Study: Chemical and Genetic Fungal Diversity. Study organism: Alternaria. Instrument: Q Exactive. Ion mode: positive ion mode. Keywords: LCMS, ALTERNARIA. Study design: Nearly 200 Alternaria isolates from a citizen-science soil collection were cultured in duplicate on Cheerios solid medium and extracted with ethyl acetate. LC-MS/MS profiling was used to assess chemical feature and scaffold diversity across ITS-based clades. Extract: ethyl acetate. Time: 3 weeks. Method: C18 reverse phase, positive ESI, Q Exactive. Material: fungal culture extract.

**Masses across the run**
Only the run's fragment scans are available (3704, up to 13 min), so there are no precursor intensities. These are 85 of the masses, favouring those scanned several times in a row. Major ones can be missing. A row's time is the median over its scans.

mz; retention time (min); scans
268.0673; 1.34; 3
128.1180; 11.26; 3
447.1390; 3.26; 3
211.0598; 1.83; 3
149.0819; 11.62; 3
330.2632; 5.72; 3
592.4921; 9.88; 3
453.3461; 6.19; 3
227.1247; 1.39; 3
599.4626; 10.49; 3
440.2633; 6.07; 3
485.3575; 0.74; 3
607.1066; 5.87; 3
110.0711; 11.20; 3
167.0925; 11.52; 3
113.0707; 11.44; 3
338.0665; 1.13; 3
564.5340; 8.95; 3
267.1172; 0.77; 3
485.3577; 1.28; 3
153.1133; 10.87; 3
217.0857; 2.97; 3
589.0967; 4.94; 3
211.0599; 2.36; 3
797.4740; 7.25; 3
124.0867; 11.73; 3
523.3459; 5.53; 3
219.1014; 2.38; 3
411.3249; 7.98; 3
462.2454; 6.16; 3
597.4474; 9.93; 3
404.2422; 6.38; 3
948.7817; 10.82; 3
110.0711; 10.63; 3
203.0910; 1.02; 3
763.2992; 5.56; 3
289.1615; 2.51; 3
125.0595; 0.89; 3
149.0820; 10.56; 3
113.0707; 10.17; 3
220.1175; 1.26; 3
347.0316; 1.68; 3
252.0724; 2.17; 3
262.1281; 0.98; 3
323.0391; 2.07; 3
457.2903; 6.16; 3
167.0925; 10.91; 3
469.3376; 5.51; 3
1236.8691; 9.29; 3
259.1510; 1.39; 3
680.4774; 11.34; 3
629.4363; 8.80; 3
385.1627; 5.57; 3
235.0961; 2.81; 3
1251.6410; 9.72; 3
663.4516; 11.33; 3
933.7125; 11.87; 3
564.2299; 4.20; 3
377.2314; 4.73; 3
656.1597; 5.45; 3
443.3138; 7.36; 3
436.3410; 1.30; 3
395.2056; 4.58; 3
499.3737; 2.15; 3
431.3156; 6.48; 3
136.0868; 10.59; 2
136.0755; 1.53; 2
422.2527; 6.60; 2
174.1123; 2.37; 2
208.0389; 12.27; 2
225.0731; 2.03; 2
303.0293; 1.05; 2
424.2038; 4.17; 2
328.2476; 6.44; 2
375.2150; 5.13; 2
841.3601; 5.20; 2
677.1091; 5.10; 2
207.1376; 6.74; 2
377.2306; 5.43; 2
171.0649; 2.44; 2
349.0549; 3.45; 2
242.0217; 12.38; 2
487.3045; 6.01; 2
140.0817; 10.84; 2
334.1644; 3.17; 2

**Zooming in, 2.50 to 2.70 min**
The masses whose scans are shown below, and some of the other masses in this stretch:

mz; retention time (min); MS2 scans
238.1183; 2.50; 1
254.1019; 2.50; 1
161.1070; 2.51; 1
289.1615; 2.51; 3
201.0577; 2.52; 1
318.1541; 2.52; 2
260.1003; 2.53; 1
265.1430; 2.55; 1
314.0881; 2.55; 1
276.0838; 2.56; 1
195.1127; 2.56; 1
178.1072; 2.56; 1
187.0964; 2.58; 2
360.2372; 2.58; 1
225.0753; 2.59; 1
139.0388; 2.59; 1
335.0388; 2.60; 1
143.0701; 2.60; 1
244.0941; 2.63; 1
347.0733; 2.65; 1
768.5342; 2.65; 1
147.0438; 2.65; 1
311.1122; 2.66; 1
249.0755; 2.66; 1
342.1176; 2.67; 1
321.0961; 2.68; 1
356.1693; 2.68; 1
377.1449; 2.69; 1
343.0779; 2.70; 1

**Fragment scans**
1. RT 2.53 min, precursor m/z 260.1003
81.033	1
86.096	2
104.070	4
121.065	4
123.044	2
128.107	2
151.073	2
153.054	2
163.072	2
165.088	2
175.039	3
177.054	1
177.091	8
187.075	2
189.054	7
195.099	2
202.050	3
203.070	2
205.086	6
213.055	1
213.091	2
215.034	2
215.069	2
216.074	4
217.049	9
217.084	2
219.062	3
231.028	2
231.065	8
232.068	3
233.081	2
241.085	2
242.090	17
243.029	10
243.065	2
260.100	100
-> Mass differences fit H2O to 242.090. Small ions: 153.054 C8H9O3+, 128.107 C7H14NO+, 123.044 C7H7O2+, 121.065 C8H9O+, 104.070 C4H10NO2+, 86.096 C5H12N+, 81.033 C5H5O+.

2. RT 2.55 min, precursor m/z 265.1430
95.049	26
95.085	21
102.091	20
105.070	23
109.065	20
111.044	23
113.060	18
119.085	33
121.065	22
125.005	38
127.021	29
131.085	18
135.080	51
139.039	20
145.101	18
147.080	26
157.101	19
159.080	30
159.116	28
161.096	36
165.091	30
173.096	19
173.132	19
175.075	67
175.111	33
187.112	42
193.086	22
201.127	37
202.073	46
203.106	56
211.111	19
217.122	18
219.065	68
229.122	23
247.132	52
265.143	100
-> Likely formula C15H20O4 ([M+H]+, ion C15H21O4+).
Peak assignments: 95.049 C6H7O+ (C9H14O3 lost); 95.085 C7H11+ (C8H10O4 lost); 105.070 C8H9+ (C7H12O4 lost); 109.065 C7H9O+ (C8H12O3 lost); 111.044 C6H7O2+ (C9H14O2 lost); 113.060 C6H9O2+ (C9H12O2 lost); 119.085 C9H11+ (C6H10O4 lost); 121.065 C8H9O+ (C7H12O3 lost); 131.085 C10H11+ (C5H10O4 lost); 135.080 C9H11O+ (C6H10O3 lost); 139.039 C7H7O3+ (C8H14O lost); 145.101 C11H13+ (C4H8O4 lost); 147.080 C10H11O+ (C5H10O3 lost); 157.101 C12H13+ (C3H8O4 lost); 159.080 C11H11O+ (C4H10O3 lost); 159.116 C12H15+ (C3H6O4 lost); 161.096 C11H13O+ (C4H8O3 lost); 165.091 C10H13O2+ (C5H8O2 lost); 173.096 C12H13O+ (C3H8O3 lost); 173.132 C13H17+ (C2H4O4 lost); 175.075 C11H11O2+ (C4H10O2 lost); 175.111 C12H15O+ (C3H6O3 lost); 187.112 C13H15O+ (C2H6O3 lost); 193.086 C11H13O3+ (C4H8O lost); 201.127 C14H17O+ (CH2O2 + H2O lost); 203.106 C13H15O2+ (C2H6O2 lost); 211.111 C15H15O+ (3 H2O lost); 217.122 C14H17O2+ (CH4O2 lost); 229.122 C15H17O2+ (2 H2O lost); 247.132 C15H19O3+ (H2O lost); 265.143 precursor

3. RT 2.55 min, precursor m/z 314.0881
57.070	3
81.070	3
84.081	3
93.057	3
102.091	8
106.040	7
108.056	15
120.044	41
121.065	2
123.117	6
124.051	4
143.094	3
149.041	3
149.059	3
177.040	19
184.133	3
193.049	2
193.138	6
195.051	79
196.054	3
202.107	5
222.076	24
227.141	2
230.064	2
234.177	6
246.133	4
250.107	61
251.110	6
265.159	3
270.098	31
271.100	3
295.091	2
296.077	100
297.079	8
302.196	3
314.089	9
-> [M+H]+ of C14H11N5O4; best candidate, uncertain: 4-[(2,4-dioxo-1H-pteridin-6-yl)methylamino]benzoic acid, O=C(O)c1ccc(NCc2cnc3[nH]c(=O)[nH]c(=O)c3n2)cc1. Likely class: Pteridines and derivatives.
Structure candidates for C14H11N5O4 [M+H]+, most likely first: 4-[(2,4-dioxo-1H-pteridin-6-yl)methylamino]benzoic acid, O=C(O)c1ccc(NCc2cnc3[nH]c(=O)[nH]c(=O)c3n2)cc1, p=0.64; not listed, p=0.36
Peak assignments: 106.040 C5H4N3+; 108.056 C5H6N3+; 120.044 C7H6NO+ (C7H6N4O3 lost); 124.051 C5H6N3O+ (C9H6N2O3 lost); 177.040 C7H5N4O2+ (C7H7NO2 lost); 195.051 C7H7N4O3+ (C7H5NO lost); 270.098 C13H12N5O2+ (CO2 lost); 296.077 C14H10N5O3+ (H2O lost); 314.089 precursor

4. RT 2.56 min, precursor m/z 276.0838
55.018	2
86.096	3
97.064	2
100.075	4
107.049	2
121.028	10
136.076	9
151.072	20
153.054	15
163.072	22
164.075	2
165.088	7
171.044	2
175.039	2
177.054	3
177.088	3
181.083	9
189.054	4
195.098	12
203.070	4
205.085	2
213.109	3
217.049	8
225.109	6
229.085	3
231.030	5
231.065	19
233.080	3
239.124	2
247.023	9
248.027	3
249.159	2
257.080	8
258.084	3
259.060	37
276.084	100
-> Likely formula C12H15NO5 ([M+Na]+, ion C12H15NNaO5+).

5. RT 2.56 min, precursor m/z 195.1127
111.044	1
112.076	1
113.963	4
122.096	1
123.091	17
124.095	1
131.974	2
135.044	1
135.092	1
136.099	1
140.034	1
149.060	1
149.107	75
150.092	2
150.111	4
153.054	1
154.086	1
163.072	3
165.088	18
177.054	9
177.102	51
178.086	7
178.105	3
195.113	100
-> The ion is C10H15N2O2+.
Structure candidates for C10H14N2O2 [M+H]+, most likely first: 3-ethyl-4-(1H-imidazol-5-ylmethyl)oxolan-2-one, CCC1C(=O)OCC1Cc1cnc[nH]1, p=0.11; Laccarin, CC(O)=C1C(O)=NC2C1=NCCC2C, p=0.07; 3-(4,5,6,7-tetrahydro-1H-benzimidazol-2-yl)propanoic acid, O=C(O)CCc1nc2c([nH]1)CCCC2, p=0.04; not listed, p=0.78
Peak assignments: 123.091 C7H11N2+ (C3H4O2 lost); 149.107 C9H13N2+ (CH2O2 lost); 177.102 C10H13N2O+ (H2O lost); 178.086 C10H12NO2+ (NH3 lost); 195.113 precursor

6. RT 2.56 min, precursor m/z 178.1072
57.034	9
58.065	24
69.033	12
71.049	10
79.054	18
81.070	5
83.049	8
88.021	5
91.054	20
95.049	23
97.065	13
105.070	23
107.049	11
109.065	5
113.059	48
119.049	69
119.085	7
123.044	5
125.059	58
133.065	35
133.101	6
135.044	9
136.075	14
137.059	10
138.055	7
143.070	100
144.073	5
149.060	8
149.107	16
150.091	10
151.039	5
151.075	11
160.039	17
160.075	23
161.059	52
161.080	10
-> The ion is C7H16NO4+.
Peak assignments: 57.034 C3H5O+ (C4H11NO3 lost); 69.033 C4H5O+; 71.049 C4H7O+ (C3H9NO3 lost); 79.054 C6H7+; 81.070 C6H9+; 83.049 C5H7O+; 95.049 C6H7O+; 97.065 C6H9O+; 107.049 C7H7O+; 113.059 C6H9O2+; 125.059 C7H9O2+ (2 H2O + NH3 lost); 143.070 C7H11O3+ (H2O + NH3 lost)

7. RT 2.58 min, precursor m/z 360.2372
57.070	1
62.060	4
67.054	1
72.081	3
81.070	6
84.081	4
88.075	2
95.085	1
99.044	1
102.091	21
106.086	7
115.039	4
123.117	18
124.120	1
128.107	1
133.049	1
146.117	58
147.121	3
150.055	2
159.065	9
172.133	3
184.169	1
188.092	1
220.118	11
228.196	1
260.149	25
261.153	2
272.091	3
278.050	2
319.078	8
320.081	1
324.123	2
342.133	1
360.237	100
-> Likely formula C18H33NO6 ([M+H]+, ion C18H34NO6+).
Structure candidates for C18H33NO6 [M+H]+, most likely first: COC(=O)CCC(=O)OC1CC(C)(C)N(OCC(C)(C)O)C(C)(C)C1, p=0.04; CC(C)(O)CON1C(C)(C)CC(OC(=O)CCCC(=O)O)CC1(C)C, p=0.03; CC1(C)CC(O)CC(C)(C)N1CCOCCOC(=O)CCCC(=O)O (in silico), p=0.03; not listed, p=0.90
Peak assignments: 62.060 C2H8NO+; 72.081 C4H10N+; 81.070 C6H9+; 84.081 C5H10N+; 102.091 C5H12NO+; 106.086 C4H12NO2+; 115.039 C5H7O3+; 123.117 C9H15+; 146.117 C7H16NO2+; 159.065 C7H11O4+; 172.133 C9H18NO2+ (C9H16O4 lost); 220.118 C9H18NO5+ (C9H16O lost); 260.149 C12H22NO5+ (C6H12O lost); 360.237 precursor

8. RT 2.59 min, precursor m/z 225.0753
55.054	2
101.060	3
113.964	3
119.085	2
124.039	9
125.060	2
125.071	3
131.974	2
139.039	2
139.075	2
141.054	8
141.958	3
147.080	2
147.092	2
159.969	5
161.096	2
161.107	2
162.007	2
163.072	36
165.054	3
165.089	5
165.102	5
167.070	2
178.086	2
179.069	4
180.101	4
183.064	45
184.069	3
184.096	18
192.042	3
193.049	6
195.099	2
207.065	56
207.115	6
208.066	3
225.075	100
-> Likely formula C11H12O5 ([M+H]+, ion C11H13O5+).
Peak assignments: 101.060 C5H9O2+ (C6H4O3 lost); 139.039 C7H7O3+ (C4H6O2 lost); 141.054 C7H9O3+ (C4H4O2 lost); 165.054 C9H9O3+ (C2H4O2 lost); 179.069 C10H11O3+ (CH2O2 lost); 183.064 C9H11O4+ (C2H2O lost); 193.049 C10H9O4+ (CH4O lost); 207.065 C11H11O4+ (H2O lost); 225.075 precursor

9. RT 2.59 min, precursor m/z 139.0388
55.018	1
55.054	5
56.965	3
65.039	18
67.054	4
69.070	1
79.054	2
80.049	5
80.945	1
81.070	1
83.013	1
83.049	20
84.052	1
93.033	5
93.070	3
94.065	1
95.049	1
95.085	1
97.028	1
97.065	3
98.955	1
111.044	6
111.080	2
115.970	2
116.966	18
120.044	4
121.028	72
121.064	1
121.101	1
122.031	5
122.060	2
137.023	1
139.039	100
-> The ion is C7H7O3+.
Peak assignments: 55.054 C4H7+ (C3O3 lost); 65.039 C5H5+ (C2H2O3 lost); 67.054 C5H7+ (C2O3 lost); 83.049 C5H7O+ (C2O2 lost); 93.033 C6H5O+ (CH2O2 lost); 111.044 C6H7O2+ (CO lost); 121.028 C7H5O2+ (H2O lost); 139.039 precursor

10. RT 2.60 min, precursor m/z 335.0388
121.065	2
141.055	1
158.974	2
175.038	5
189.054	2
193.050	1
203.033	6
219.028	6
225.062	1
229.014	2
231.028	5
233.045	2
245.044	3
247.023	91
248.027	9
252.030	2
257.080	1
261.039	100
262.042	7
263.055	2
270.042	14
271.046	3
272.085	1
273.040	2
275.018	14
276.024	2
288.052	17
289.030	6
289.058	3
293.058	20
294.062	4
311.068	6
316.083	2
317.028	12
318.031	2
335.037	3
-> Likely formula C15H10O9 ([M+H]+, ion C15H11O9+).
Peak assignments: 175.038 C10H7O3+ (C5H4O6 lost); 203.033 C11H7O4+ (C4H4O5 lost); 219.028 C11H7O5+ (C4H4O4 lost); 231.028 C12H7O5+ (C3H4O4 lost); 247.023 C12H7O6+ (C3H4O3 lost); 261.039 C13H9O6+ (C2H2O3 lost); 275.018 C13H7O7+ (C2H4O2 lost); 317.028 C15H9O8+ (H2O lost); 335.037 precursor

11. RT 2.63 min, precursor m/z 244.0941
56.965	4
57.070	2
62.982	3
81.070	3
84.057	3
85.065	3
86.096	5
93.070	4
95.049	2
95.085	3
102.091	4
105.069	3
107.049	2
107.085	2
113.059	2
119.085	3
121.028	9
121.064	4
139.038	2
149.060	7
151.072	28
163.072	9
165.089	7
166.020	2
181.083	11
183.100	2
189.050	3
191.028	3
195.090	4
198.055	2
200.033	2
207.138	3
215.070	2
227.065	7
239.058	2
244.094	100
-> Best ion formula, uncertain: C12H15NNaO3+.
Peak assignments: 57.070 C4H9+ (C8H6NNaO3 lost); 81.070 C6H9+ (C6H6NNaO3 lost); 85.065 C5H9O+ (C7H6NNaO2 lost); 86.096 C5H12N+ (C7H3NaO3 lost); 93.070 C7H9+ (C5H6NNaO3 lost); 95.049 C6H7O+ (C6H8NNaO2 lost); 95.085 C7H11+ (C5H4NNaO3 lost); 102.091 C5H12NO+ (C7H3NaO2 lost); 105.069 C8H9+ (C4H6NNaO3 lost); 107.049 C7H7O+ (C5H8NNaO2 lost); 107.085 C8H11+ (C4H4NNaO3 lost); 113.059 C6H9O2+ (C6H6NNaO lost); 119.085 C9H11+ (C3H4NNaO3 lost); 121.028 C7H5O2+ (C5H10NNaO lost); 121.064 C8H9O+ (C4H6NNaO2 lost); 139.038 C7H7O3+ (C5H8NNa lost); 149.060 C9H9O2+ (C3H6NNaO lost); 151.072 C7H12NaO2+ (C5H3NO lost); 163.072 C8H12NaO2+ (C4H3NO lost); 244.094 precursor

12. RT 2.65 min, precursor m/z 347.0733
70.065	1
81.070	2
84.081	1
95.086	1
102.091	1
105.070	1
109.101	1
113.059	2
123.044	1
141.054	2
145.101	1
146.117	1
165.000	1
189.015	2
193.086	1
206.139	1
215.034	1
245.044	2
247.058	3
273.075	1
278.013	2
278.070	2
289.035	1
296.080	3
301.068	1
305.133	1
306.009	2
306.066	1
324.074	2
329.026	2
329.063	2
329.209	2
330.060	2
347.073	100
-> Mass differences fit H2O to 329.063, CH2O2 to 301.068. Small ions: 146.117 C7H16NO2+, 145.101 C11H13+, 141.054 C7H9O3+, 123.044 C7H7O2+, 113.059 C6H9O2+, 109.101 C8H13+, 105.070 C8H9+, 102.091 C5H12NO+, 95.086 C7H11+, 84.081 C5H10N+, 81.070 C6H9+, 70.065 C4H8N+. Commonly read as 84.081 (lysine or pipecolate immonium), 70.065 (proline immonium), though other structures fit.

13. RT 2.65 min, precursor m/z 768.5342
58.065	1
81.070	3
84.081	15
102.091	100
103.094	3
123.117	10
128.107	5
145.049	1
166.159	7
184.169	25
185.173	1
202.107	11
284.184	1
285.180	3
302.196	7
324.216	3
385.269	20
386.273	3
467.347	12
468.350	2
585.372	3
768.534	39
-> Small ions: 166.159 C11H20N+, 128.107 C7H14NO+, 123.117 C9H15+, 102.091 C5H12NO+, 84.081 C5H10N+.

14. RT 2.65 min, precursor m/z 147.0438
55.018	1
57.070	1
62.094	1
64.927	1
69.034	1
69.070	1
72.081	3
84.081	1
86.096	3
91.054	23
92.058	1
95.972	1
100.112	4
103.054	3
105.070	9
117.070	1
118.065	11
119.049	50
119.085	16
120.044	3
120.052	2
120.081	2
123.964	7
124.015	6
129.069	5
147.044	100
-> The ion is C9H7O2+.
Peak assignments: 91.054 C7H7+ (C2O2 lost); 103.054 C8H7+ (CO2 lost); 119.049 C8H7O+ (CO lost); 147.044 precursor

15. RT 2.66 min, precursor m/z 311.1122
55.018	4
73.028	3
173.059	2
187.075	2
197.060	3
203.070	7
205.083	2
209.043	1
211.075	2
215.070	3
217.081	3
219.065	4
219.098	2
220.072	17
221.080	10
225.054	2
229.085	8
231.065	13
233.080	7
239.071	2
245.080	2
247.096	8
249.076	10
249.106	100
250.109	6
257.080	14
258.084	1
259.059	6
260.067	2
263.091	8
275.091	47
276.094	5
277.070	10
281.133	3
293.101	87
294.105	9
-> Best ion formula, uncertain: C15H19O7+.
Peak assignments: 55.018 C3H3O+; 203.070 C12H11O3+ (C3H8O4 lost); 219.065 C12H11O4+ (C3H8O3 lost); 220.072 C12H12O4+•; 221.080 C12H13O4+ (C3H6O3 lost); 229.085 C14H13O3+; 231.065 C13H11O4+; 233.080 C13H13O4+ (C2H6O3 lost); 247.096 C14H15O4+ (CH2O2 + H2O lost); 249.076 C13H13O5+ (C2H6O2 lost); 257.080 C15H13O4+ (3 H2O lost); 259.059 C14H11O5+; 263.091 C14H15O5+ (CH4O2 lost); 275.091 C15H15O5+ (2 H2O lost); 277.070 C14H13O6+; 293.101 C15H17O6+ (H2O lost)

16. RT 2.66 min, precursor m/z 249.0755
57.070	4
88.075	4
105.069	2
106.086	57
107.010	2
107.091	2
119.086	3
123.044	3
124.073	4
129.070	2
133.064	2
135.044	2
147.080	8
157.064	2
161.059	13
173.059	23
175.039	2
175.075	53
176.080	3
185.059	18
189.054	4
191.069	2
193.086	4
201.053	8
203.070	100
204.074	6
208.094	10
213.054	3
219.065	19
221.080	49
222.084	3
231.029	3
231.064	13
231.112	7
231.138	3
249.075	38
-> The ion is C13H13O5+.
Peak assignments: 147.080 C10H11O+ (C3H2O4 lost); 161.059 C10H9O2+ (C3H4O3 lost); 173.059 C11H9O2+ (C2H4O3 lost); 175.075 C11H11O2+ (C2H2O3 lost); 185.059 C12H9O2+ (CH2O2 + H2O lost); 189.054 C11H9O3+ (C2H4O2 lost); 203.070 C12H11O3+ (CH2O2 lost); 219.065 C12H11O4+ (CH2O lost); 221.080 C12H13O4+ (CO lost); 231.064 C13H11O4+ (H2O lost); 249.075 precursor

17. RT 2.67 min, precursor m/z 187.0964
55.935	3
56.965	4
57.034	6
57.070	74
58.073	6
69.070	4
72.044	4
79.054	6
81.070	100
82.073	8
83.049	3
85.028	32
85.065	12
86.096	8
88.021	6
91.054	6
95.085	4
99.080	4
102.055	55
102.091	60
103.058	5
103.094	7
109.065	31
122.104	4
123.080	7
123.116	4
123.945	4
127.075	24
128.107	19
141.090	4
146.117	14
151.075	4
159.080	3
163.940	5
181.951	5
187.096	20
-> Likely formula C9H14O4 ([M+H]+, ion C9H15O4+).
Peak assignments: 57.034 C3H5O+ (C6H10O3 lost); 57.070 C4H9+ (C5H6O4 lost); 79.054 C6H7+ (C3H8O4 lost); 81.070 C6H9+ (C3H6O4 lost); 85.028 C4H5O2+ (C5H10O2 lost); 85.065 C5H9O+ (C4H6O3 lost); 91.054 C7H7+; 95.085 C7H11+ (C2H4O4 lost); 109.065 C7H9O+ (C2H6O3 lost); 123.080 C8H11O+ (CH2O2 + H2O lost); 127.075 C7H11O2+ (C2H4O2 lost); 187.096 precursor

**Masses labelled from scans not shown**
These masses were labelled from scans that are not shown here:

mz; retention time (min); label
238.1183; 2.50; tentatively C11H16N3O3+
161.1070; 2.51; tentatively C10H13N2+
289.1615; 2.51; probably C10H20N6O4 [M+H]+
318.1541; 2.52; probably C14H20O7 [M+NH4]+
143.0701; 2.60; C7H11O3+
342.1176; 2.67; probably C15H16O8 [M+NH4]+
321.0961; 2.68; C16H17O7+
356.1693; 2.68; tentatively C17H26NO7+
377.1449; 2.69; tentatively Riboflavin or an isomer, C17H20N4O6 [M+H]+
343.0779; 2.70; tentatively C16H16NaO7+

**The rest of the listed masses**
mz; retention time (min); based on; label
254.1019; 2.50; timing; probably [M+H]+ of the molecule that gives 276.0838 (C12H15NO5)
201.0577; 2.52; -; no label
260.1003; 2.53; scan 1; no label
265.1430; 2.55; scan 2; probably C15H20O4 [M+H]+
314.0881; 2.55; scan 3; tentatively 4-[(2,4-dioxo-1H-pteridin-6-yl)methylamino]benzoic acid, C14H11N5O4 [M+H]+
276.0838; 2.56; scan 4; probably C12H15NO5 [M+Na]+
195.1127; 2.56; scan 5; C10H15N2O2+
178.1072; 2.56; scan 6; C7H16NO4+
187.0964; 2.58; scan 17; probably C9H14O4 [M+H]+
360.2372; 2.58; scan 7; probably C18H33NO6 [M+H]+
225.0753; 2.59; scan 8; probably C11H12O5 [M+H]+
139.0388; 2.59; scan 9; C7H7O3+
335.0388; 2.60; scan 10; probably C15H10O9 [M+H]+
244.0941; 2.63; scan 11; tentatively C12H15NNaO3+
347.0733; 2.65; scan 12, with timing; probably [M+Na]+ of the molecule that gives 342.1176 (C15H16O8)
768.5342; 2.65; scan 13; no label
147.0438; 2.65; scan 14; C9H7O2+
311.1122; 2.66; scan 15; tentatively C15H19O7+
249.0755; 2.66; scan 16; C13H13O5+

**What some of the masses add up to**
- At 2.56 min, 2 masses probably come from one molecule, C12H15NO5: 276.0838 [M+Na]+ and 254.1019 [M+H]+.
- At 2.67 min, 2 masses probably come from one molecule, C15H16O8: 342.1176 [M+NH4]+ and 347.0733 [M+Na]+.